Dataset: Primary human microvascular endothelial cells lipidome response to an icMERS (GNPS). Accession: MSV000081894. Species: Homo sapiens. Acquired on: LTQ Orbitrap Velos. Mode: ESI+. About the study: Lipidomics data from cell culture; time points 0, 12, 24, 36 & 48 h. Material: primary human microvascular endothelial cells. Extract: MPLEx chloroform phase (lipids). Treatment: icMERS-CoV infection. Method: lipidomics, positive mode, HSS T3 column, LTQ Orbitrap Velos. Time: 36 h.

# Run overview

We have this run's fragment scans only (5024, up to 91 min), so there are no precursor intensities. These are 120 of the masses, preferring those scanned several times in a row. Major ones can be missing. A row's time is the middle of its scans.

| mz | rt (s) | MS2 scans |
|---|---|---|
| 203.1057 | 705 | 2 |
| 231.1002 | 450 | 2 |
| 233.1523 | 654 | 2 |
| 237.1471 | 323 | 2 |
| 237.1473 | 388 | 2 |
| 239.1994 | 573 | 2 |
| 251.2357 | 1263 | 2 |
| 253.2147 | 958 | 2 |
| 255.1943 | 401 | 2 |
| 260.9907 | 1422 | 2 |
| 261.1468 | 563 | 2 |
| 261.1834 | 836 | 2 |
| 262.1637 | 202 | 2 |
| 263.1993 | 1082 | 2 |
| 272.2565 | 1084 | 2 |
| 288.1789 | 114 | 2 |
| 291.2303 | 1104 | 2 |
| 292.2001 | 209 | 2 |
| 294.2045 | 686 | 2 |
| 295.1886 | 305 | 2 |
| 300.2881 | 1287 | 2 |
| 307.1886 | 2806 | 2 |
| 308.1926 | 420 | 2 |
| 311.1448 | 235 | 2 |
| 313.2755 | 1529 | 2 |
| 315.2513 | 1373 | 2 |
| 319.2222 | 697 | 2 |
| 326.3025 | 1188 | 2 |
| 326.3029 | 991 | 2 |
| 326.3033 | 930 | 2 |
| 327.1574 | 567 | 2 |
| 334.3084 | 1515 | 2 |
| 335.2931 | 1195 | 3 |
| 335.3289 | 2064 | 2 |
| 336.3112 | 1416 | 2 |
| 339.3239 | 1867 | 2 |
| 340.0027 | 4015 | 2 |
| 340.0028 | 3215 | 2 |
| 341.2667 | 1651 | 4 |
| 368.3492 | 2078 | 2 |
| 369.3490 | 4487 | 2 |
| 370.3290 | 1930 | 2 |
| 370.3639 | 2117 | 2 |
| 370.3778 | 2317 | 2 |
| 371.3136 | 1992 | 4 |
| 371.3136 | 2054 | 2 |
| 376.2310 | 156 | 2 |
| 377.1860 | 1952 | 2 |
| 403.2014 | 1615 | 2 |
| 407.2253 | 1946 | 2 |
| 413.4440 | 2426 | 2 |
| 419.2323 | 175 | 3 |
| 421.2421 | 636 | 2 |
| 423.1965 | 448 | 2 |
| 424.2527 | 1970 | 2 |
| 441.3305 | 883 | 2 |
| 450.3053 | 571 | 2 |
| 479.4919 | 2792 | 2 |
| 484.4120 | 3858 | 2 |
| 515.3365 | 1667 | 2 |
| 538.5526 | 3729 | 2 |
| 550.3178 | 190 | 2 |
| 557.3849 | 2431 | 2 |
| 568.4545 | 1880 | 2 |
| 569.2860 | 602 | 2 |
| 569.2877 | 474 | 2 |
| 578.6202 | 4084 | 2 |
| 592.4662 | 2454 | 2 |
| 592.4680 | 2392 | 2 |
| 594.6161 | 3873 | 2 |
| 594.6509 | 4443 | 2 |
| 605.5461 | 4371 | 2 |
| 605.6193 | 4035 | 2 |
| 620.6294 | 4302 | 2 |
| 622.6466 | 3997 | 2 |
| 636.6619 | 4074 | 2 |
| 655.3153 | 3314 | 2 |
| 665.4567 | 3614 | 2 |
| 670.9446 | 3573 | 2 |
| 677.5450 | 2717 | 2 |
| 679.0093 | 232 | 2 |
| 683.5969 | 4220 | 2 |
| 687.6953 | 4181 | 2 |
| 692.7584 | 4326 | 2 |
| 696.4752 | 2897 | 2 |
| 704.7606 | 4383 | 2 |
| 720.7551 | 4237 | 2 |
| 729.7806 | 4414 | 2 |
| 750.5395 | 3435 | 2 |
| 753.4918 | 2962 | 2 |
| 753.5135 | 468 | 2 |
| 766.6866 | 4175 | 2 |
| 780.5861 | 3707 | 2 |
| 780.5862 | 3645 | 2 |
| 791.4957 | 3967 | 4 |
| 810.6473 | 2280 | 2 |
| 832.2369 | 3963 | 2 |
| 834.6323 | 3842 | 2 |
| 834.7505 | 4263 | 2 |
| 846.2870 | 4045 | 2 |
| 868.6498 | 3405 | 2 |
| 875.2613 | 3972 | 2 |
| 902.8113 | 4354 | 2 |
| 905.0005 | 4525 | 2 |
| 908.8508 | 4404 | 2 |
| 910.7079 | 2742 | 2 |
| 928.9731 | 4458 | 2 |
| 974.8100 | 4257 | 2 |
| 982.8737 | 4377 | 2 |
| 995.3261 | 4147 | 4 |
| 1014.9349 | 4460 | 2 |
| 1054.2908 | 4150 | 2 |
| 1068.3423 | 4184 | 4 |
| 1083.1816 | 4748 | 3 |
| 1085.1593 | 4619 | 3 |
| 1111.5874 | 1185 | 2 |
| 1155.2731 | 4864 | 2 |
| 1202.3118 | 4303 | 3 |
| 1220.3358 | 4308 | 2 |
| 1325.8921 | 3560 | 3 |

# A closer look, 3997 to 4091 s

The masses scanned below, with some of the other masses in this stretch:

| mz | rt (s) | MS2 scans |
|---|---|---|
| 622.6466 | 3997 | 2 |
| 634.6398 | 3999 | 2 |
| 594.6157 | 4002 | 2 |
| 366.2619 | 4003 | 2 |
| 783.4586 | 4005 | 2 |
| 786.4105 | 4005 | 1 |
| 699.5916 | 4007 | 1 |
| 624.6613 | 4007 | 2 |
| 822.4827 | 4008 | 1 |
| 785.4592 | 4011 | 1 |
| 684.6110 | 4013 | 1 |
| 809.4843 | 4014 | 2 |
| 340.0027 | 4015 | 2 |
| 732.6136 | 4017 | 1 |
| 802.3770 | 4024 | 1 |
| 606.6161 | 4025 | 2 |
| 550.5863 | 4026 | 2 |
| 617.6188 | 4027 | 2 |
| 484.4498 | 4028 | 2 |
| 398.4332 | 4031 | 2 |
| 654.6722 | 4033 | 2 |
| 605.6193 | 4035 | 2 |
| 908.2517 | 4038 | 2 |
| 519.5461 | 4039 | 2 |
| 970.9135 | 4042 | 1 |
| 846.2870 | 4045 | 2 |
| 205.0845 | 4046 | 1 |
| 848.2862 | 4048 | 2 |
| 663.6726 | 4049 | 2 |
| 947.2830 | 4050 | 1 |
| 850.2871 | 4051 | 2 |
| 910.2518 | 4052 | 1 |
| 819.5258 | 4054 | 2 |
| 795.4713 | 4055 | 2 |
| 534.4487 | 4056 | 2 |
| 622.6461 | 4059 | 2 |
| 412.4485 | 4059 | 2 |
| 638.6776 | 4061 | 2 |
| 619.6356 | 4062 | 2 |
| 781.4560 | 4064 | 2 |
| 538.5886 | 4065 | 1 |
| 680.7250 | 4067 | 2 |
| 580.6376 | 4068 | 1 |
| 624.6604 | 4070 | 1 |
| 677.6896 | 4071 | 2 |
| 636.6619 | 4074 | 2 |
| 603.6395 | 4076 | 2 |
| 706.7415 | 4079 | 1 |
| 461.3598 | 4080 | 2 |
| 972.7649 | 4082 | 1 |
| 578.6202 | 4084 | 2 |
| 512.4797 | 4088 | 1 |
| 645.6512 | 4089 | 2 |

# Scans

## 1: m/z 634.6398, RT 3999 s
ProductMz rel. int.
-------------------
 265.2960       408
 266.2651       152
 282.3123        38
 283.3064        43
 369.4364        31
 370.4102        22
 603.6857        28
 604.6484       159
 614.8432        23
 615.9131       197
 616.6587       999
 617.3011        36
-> Reads as inorganic or metal-containing ion. A better scan would help confirm this.

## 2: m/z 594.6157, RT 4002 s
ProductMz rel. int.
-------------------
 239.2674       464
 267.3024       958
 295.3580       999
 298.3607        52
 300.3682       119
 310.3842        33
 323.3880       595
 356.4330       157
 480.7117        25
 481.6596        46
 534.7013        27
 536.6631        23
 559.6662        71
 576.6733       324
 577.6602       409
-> Ion formula probably C39H80NO2+. A better scan would help confirm this.

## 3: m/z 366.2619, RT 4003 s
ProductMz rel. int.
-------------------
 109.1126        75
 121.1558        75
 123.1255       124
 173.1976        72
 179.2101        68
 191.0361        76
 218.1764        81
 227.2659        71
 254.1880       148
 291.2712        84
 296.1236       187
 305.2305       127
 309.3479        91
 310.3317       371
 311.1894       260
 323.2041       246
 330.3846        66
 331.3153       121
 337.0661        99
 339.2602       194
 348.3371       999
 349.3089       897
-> Ion formula probably C21H36NO4+.

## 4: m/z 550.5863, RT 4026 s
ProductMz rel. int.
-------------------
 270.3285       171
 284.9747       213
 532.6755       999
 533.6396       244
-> Reads as inorganic or metal-containing ion.

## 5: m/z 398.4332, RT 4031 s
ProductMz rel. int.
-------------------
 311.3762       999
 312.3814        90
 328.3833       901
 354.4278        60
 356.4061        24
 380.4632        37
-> Ion formula probably C26H56NO+. A better scan would help confirm this.

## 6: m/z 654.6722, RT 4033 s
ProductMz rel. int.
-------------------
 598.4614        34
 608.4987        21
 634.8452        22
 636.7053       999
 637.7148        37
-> Reads as inorganic or metal-containing ion.

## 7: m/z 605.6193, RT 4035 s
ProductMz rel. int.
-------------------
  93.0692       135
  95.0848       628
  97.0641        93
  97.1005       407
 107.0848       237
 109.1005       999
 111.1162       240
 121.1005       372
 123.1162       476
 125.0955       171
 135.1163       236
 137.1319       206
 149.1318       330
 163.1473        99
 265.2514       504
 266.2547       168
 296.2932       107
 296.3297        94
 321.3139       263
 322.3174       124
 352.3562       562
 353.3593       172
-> Likely formula C41H80O2 ([M+H]+, ion C41H81O2+). A better scan would help confirm this.
Peak formulas, by exact mass:
m/z 93.0692 C7H9+
m/z 95.0848 C7H11+
m/z 97.0641 C6H9O+
m/z 97.1005 C7H13+
m/z 107.0848 C8H11+
m/z 109.1005 C8H13+
m/z 111.1162 C8H15+
m/z 121.1005 C9H13+
m/z 123.1162 C9H15+
m/z 125.0955 C8H13O+
m/z 135.1163 C10H15+
m/z 137.1319 C10H17+
m/z 149.1318 C11H17+
m/z 163.1473 C12H19+
m/z 265.2514 C18H33O+
m/z 321.3139 C22H41O+

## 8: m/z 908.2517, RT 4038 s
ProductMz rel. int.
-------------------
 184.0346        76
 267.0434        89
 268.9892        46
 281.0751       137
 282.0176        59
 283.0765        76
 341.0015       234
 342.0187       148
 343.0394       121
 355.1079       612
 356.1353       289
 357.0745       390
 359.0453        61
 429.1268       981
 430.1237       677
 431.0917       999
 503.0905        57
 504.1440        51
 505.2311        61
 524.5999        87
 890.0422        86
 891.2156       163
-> Reads as siloxane background ion. A better scan would help confirm this.

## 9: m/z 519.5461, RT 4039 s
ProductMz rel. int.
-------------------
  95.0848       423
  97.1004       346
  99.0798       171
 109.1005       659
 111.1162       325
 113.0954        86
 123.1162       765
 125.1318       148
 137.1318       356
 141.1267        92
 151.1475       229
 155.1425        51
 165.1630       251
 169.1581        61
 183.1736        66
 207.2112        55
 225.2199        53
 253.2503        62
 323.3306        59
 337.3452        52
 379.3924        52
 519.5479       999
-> Likely formula C36H70O ([M+H]+, ion C36H71O+).
Peak formulas, by exact mass:
m/z 95.0848 C7H11+
m/z 97.1004 C7H13+
m/z 99.0798 C6H11O+
m/z 109.1005 C8H13+
m/z 111.1162 C8H15+
m/z 113.0954 C7H13O+
m/z 123.1162 C9H15+
m/z 125.1318 C9H17+
m/z 137.1318 C10H17+
m/z 141.1267 C9H17O+
m/z 151.1475 C11H19+
m/z 155.1425 C10H19O+
m/z 165.1630 C12H21+
m/z 169.1581 C11H21O+
m/z 183.1736 C12H23O+
m/z 225.2199 C15H29O+
m/z 323.3306 C22H43O+ (loss of C14H28)
m/z 337.3452 C23H45O+ (loss of C13H26)
m/z 379.3924 C26H51O+ (loss of C10H20)
m/z 519.5479 C36H71O+ precursor
Possible structures for C36H70O [M+H]+ (probability):
hexatriacont-27-en-2-one, CCCCCCCCC=CCCCCCCCCCCCCCCCCCCCCCCCCC(C)=O 14%
hexatriacont-27-en-18-one, CCCCCCCCC=CCCCCCCCCC(=O)CCCCCCCCCCCCCCCCC 4%
something else 82%

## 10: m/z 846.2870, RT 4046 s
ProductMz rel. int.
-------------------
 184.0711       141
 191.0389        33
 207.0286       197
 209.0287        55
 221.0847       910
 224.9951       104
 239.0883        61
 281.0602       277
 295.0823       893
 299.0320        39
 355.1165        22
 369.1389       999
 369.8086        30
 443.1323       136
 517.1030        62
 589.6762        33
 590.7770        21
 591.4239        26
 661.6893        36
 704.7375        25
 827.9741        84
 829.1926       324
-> Reads as siloxane background ion. A better scan would help confirm this.

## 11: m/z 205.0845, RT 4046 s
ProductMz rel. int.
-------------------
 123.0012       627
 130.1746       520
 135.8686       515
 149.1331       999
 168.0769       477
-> Ion formula probably C12H13O3+. A better scan would help confirm this.

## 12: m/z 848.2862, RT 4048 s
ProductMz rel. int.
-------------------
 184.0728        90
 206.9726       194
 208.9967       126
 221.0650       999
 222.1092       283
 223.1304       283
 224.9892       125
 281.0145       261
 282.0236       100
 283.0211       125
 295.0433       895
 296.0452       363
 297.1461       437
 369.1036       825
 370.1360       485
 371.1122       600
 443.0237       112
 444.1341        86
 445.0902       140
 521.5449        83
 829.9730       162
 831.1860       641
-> Reads as siloxane background ion. A better scan would help confirm this.

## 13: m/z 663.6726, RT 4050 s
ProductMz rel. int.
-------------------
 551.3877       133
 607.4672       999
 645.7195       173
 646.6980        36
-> Ion formula probably C43H87N2O2+. Another ion of the same compound would help confirm this. Some main peaks are unassigned, so the spectrum may be mixed.

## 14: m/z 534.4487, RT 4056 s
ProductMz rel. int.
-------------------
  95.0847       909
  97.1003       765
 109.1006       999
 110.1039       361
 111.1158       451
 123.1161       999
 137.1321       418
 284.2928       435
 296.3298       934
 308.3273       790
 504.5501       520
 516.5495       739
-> Ion formula probably C33H60NO4+.
Peak formulas, by exact mass:
m/z 95.0847 C7H11+
m/z 97.1003 C7H13+
m/z 109.1006 C8H13+
m/z 111.1158 C8H15+
m/z 123.1161 C9H15+
m/z 137.1321 C10H17+
m/z 284.2928 C18H38NO+
m/z 296.3298 C20H42N+

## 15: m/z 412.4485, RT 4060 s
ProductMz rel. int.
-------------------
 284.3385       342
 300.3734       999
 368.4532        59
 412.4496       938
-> The ion is C27H58NO+. A better scan would help confirm this.

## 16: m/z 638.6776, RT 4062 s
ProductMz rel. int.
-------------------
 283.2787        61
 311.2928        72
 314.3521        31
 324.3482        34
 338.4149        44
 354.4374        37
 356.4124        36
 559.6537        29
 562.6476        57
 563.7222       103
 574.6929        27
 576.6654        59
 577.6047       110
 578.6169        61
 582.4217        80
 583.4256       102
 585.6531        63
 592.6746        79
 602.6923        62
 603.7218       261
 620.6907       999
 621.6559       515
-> Ion formula probably C42H88NO2+.

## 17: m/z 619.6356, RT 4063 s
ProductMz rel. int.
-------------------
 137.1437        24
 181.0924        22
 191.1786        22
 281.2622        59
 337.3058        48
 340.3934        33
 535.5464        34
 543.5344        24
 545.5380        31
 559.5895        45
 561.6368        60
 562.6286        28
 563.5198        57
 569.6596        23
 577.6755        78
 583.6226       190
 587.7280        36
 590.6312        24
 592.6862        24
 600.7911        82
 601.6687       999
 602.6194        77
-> The ion is C42H83O2+. A better scan would help confirm this.

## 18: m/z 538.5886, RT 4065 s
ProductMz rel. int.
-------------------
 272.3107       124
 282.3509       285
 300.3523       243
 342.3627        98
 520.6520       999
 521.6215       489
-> Reads as inorganic or metal-containing ion.

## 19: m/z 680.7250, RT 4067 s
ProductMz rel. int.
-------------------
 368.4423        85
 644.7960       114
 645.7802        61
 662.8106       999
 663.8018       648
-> Reads as inorganic or metal-containing ion. A better scan would help confirm this.

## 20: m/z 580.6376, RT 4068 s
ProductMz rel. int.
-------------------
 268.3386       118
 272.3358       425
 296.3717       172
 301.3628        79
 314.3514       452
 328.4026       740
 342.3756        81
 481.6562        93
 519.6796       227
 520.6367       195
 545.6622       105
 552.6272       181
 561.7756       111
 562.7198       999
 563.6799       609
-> Ion formula probably C39H82NO+. A better scan would help confirm this.

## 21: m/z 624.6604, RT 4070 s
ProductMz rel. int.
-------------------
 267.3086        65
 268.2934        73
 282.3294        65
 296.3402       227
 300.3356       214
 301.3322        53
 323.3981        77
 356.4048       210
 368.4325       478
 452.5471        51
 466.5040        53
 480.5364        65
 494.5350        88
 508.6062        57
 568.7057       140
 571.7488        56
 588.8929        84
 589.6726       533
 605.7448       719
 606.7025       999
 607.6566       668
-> Reads as inorganic or metal-containing ion.

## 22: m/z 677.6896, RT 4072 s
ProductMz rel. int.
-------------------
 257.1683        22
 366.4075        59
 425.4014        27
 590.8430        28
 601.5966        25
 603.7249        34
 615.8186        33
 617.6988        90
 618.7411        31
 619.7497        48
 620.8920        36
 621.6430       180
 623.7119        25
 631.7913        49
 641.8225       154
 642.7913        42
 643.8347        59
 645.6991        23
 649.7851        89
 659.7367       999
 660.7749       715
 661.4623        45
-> Reads as inorganic or metal-containing ion.

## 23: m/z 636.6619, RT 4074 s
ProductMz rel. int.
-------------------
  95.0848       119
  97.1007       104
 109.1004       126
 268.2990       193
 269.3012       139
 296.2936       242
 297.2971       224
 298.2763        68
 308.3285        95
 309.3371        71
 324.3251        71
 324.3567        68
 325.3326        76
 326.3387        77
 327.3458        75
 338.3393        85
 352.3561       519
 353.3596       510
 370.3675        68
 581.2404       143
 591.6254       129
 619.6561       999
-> Ion formula probably C42H86NO2+. A better scan would help confirm this.

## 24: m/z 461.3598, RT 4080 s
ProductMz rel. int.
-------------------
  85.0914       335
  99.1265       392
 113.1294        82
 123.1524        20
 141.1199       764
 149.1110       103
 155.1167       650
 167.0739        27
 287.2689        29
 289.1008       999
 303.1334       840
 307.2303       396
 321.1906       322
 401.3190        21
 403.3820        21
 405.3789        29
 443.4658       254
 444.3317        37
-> The ion is C29H49O4+. A better scan would help confirm this. Some main peaks are unassigned, so the spectrum may be mixed.

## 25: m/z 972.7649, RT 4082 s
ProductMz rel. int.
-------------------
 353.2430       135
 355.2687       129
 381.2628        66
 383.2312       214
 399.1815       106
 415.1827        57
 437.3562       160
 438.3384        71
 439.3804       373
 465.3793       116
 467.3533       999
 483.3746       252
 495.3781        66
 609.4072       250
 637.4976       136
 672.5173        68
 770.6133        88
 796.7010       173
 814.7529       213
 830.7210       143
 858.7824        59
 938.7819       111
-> Ion formula probably C55H106NO12+.
Peak formulas, by exact mass:
m/z 381.2628 C22H37O5+
m/z 439.3804 C30H49NO+•
m/z 465.3793 C28H51NO4+•
m/z 467.3533 C34H45N+•
m/z 770.6133 C44H84NO9+
m/z 796.7010 C48H94NO7+ (loss of C7H12O5)
m/z 830.7210 C52H96NO6+

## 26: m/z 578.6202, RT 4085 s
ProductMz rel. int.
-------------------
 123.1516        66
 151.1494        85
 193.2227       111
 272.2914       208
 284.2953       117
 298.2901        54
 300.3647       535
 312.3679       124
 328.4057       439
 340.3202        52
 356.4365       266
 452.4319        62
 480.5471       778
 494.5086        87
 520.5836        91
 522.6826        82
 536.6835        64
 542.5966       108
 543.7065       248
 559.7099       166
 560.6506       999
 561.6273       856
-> Ion formula probably C39H80NO+.

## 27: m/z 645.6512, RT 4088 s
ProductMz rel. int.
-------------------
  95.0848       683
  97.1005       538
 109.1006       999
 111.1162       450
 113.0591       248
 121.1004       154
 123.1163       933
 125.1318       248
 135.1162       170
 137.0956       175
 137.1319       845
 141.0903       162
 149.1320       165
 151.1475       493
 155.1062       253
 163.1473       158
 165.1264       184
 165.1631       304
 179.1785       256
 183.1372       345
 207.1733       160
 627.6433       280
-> Ion formula probably C44H85O2+.
Peak formulas, by exact mass:
m/z 95.0848 C7H11+
m/z 97.1005 C7H13+
m/z 109.1006 C8H13+
m/z 111.1162 C8H15+
m/z 113.0591 C6H9O2+
m/z 121.1004 C9H13+
m/z 123.1163 C9H15+
m/z 125.1318 C9H17+
m/z 135.1162 C10H15+
m/z 137.0956 C9H13O+
m/z 137.1319 C10H17+
m/z 141.0903 C8H13O2+
m/z 149.1320 C11H17+
m/z 151.1475 C11H19+
m/z 155.1062 C9H15O2+
m/z 163.1473 C12H19+
m/z 165.1264 C11H17O+
m/z 165.1631 C12H21+
m/z 179.1785 C13H23+
m/z 183.1372 C11H19O2+
m/z 207.1733 C14H23O+
m/z 627.6433 C44H83O+ (loss of H2O)

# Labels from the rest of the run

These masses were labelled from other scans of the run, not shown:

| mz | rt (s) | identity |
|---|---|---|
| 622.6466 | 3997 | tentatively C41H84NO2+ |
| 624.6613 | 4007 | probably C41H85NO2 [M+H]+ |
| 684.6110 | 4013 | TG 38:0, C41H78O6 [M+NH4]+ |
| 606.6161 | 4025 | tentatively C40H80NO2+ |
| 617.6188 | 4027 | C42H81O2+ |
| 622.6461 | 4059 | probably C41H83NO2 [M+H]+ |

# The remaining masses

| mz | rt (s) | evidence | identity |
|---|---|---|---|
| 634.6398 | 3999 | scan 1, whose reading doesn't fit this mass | not assigned |
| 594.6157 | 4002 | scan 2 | tentatively C39H80NO2+ |
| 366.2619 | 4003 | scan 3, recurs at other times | tentatively C21H36NO4+ (perhaps background, or a peak's tail) |
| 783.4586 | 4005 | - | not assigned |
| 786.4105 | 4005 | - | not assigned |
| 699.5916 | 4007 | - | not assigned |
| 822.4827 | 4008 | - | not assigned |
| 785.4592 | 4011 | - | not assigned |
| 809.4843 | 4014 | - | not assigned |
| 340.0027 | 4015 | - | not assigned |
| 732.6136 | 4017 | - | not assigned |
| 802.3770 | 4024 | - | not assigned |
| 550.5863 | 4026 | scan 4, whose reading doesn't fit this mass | not assigned |
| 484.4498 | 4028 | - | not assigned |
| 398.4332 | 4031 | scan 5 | tentatively C26H56NO+ |
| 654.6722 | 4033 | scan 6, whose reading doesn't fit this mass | not assigned |
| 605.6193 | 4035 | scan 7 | probably C41H80O2 [M+H]+ |
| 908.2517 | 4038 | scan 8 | probably a siloxane background ion |
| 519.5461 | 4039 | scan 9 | probably C36H70O [M+H]+ |
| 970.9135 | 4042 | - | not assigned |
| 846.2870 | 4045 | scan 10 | probably a siloxane background ion |
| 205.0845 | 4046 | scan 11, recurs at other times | tentatively C12H13O3+ (perhaps background, or a peak's tail) |
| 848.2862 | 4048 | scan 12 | probably a siloxane background ion |
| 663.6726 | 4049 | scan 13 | tentatively C43H87N2O2+ (the spectrum may be mixed) |
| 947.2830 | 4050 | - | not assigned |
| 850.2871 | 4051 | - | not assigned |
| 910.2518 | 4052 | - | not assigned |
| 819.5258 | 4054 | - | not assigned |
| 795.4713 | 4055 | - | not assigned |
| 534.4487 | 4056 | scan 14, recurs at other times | tentatively C33H60NO4+ (perhaps background, or a peak's tail) |
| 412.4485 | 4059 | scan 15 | probably C27H58NO+ |
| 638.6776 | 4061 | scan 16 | tentatively C42H88NO2+ |
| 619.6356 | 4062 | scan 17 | probably C42H83O2+ |
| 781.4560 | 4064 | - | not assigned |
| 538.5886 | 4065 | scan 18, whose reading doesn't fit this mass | not assigned |
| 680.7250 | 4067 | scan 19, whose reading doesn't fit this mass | not assigned |
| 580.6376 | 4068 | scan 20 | tentatively C39H82NO+ |
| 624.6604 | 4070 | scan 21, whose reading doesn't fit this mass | not assigned |
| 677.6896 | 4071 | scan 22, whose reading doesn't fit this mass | not assigned |
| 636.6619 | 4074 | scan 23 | tentatively C42H86NO2+ |
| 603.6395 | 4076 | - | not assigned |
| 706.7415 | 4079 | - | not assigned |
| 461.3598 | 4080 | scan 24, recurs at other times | probably C29H49O4+ (the spectrum may be mixed) (perhaps background, or a peak's tail) |
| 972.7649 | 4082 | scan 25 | tentatively C55H106NO12+ |
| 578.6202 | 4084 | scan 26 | tentatively C39H80NO+ |
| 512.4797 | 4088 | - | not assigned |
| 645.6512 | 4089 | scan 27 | tentatively C44H85O2+ |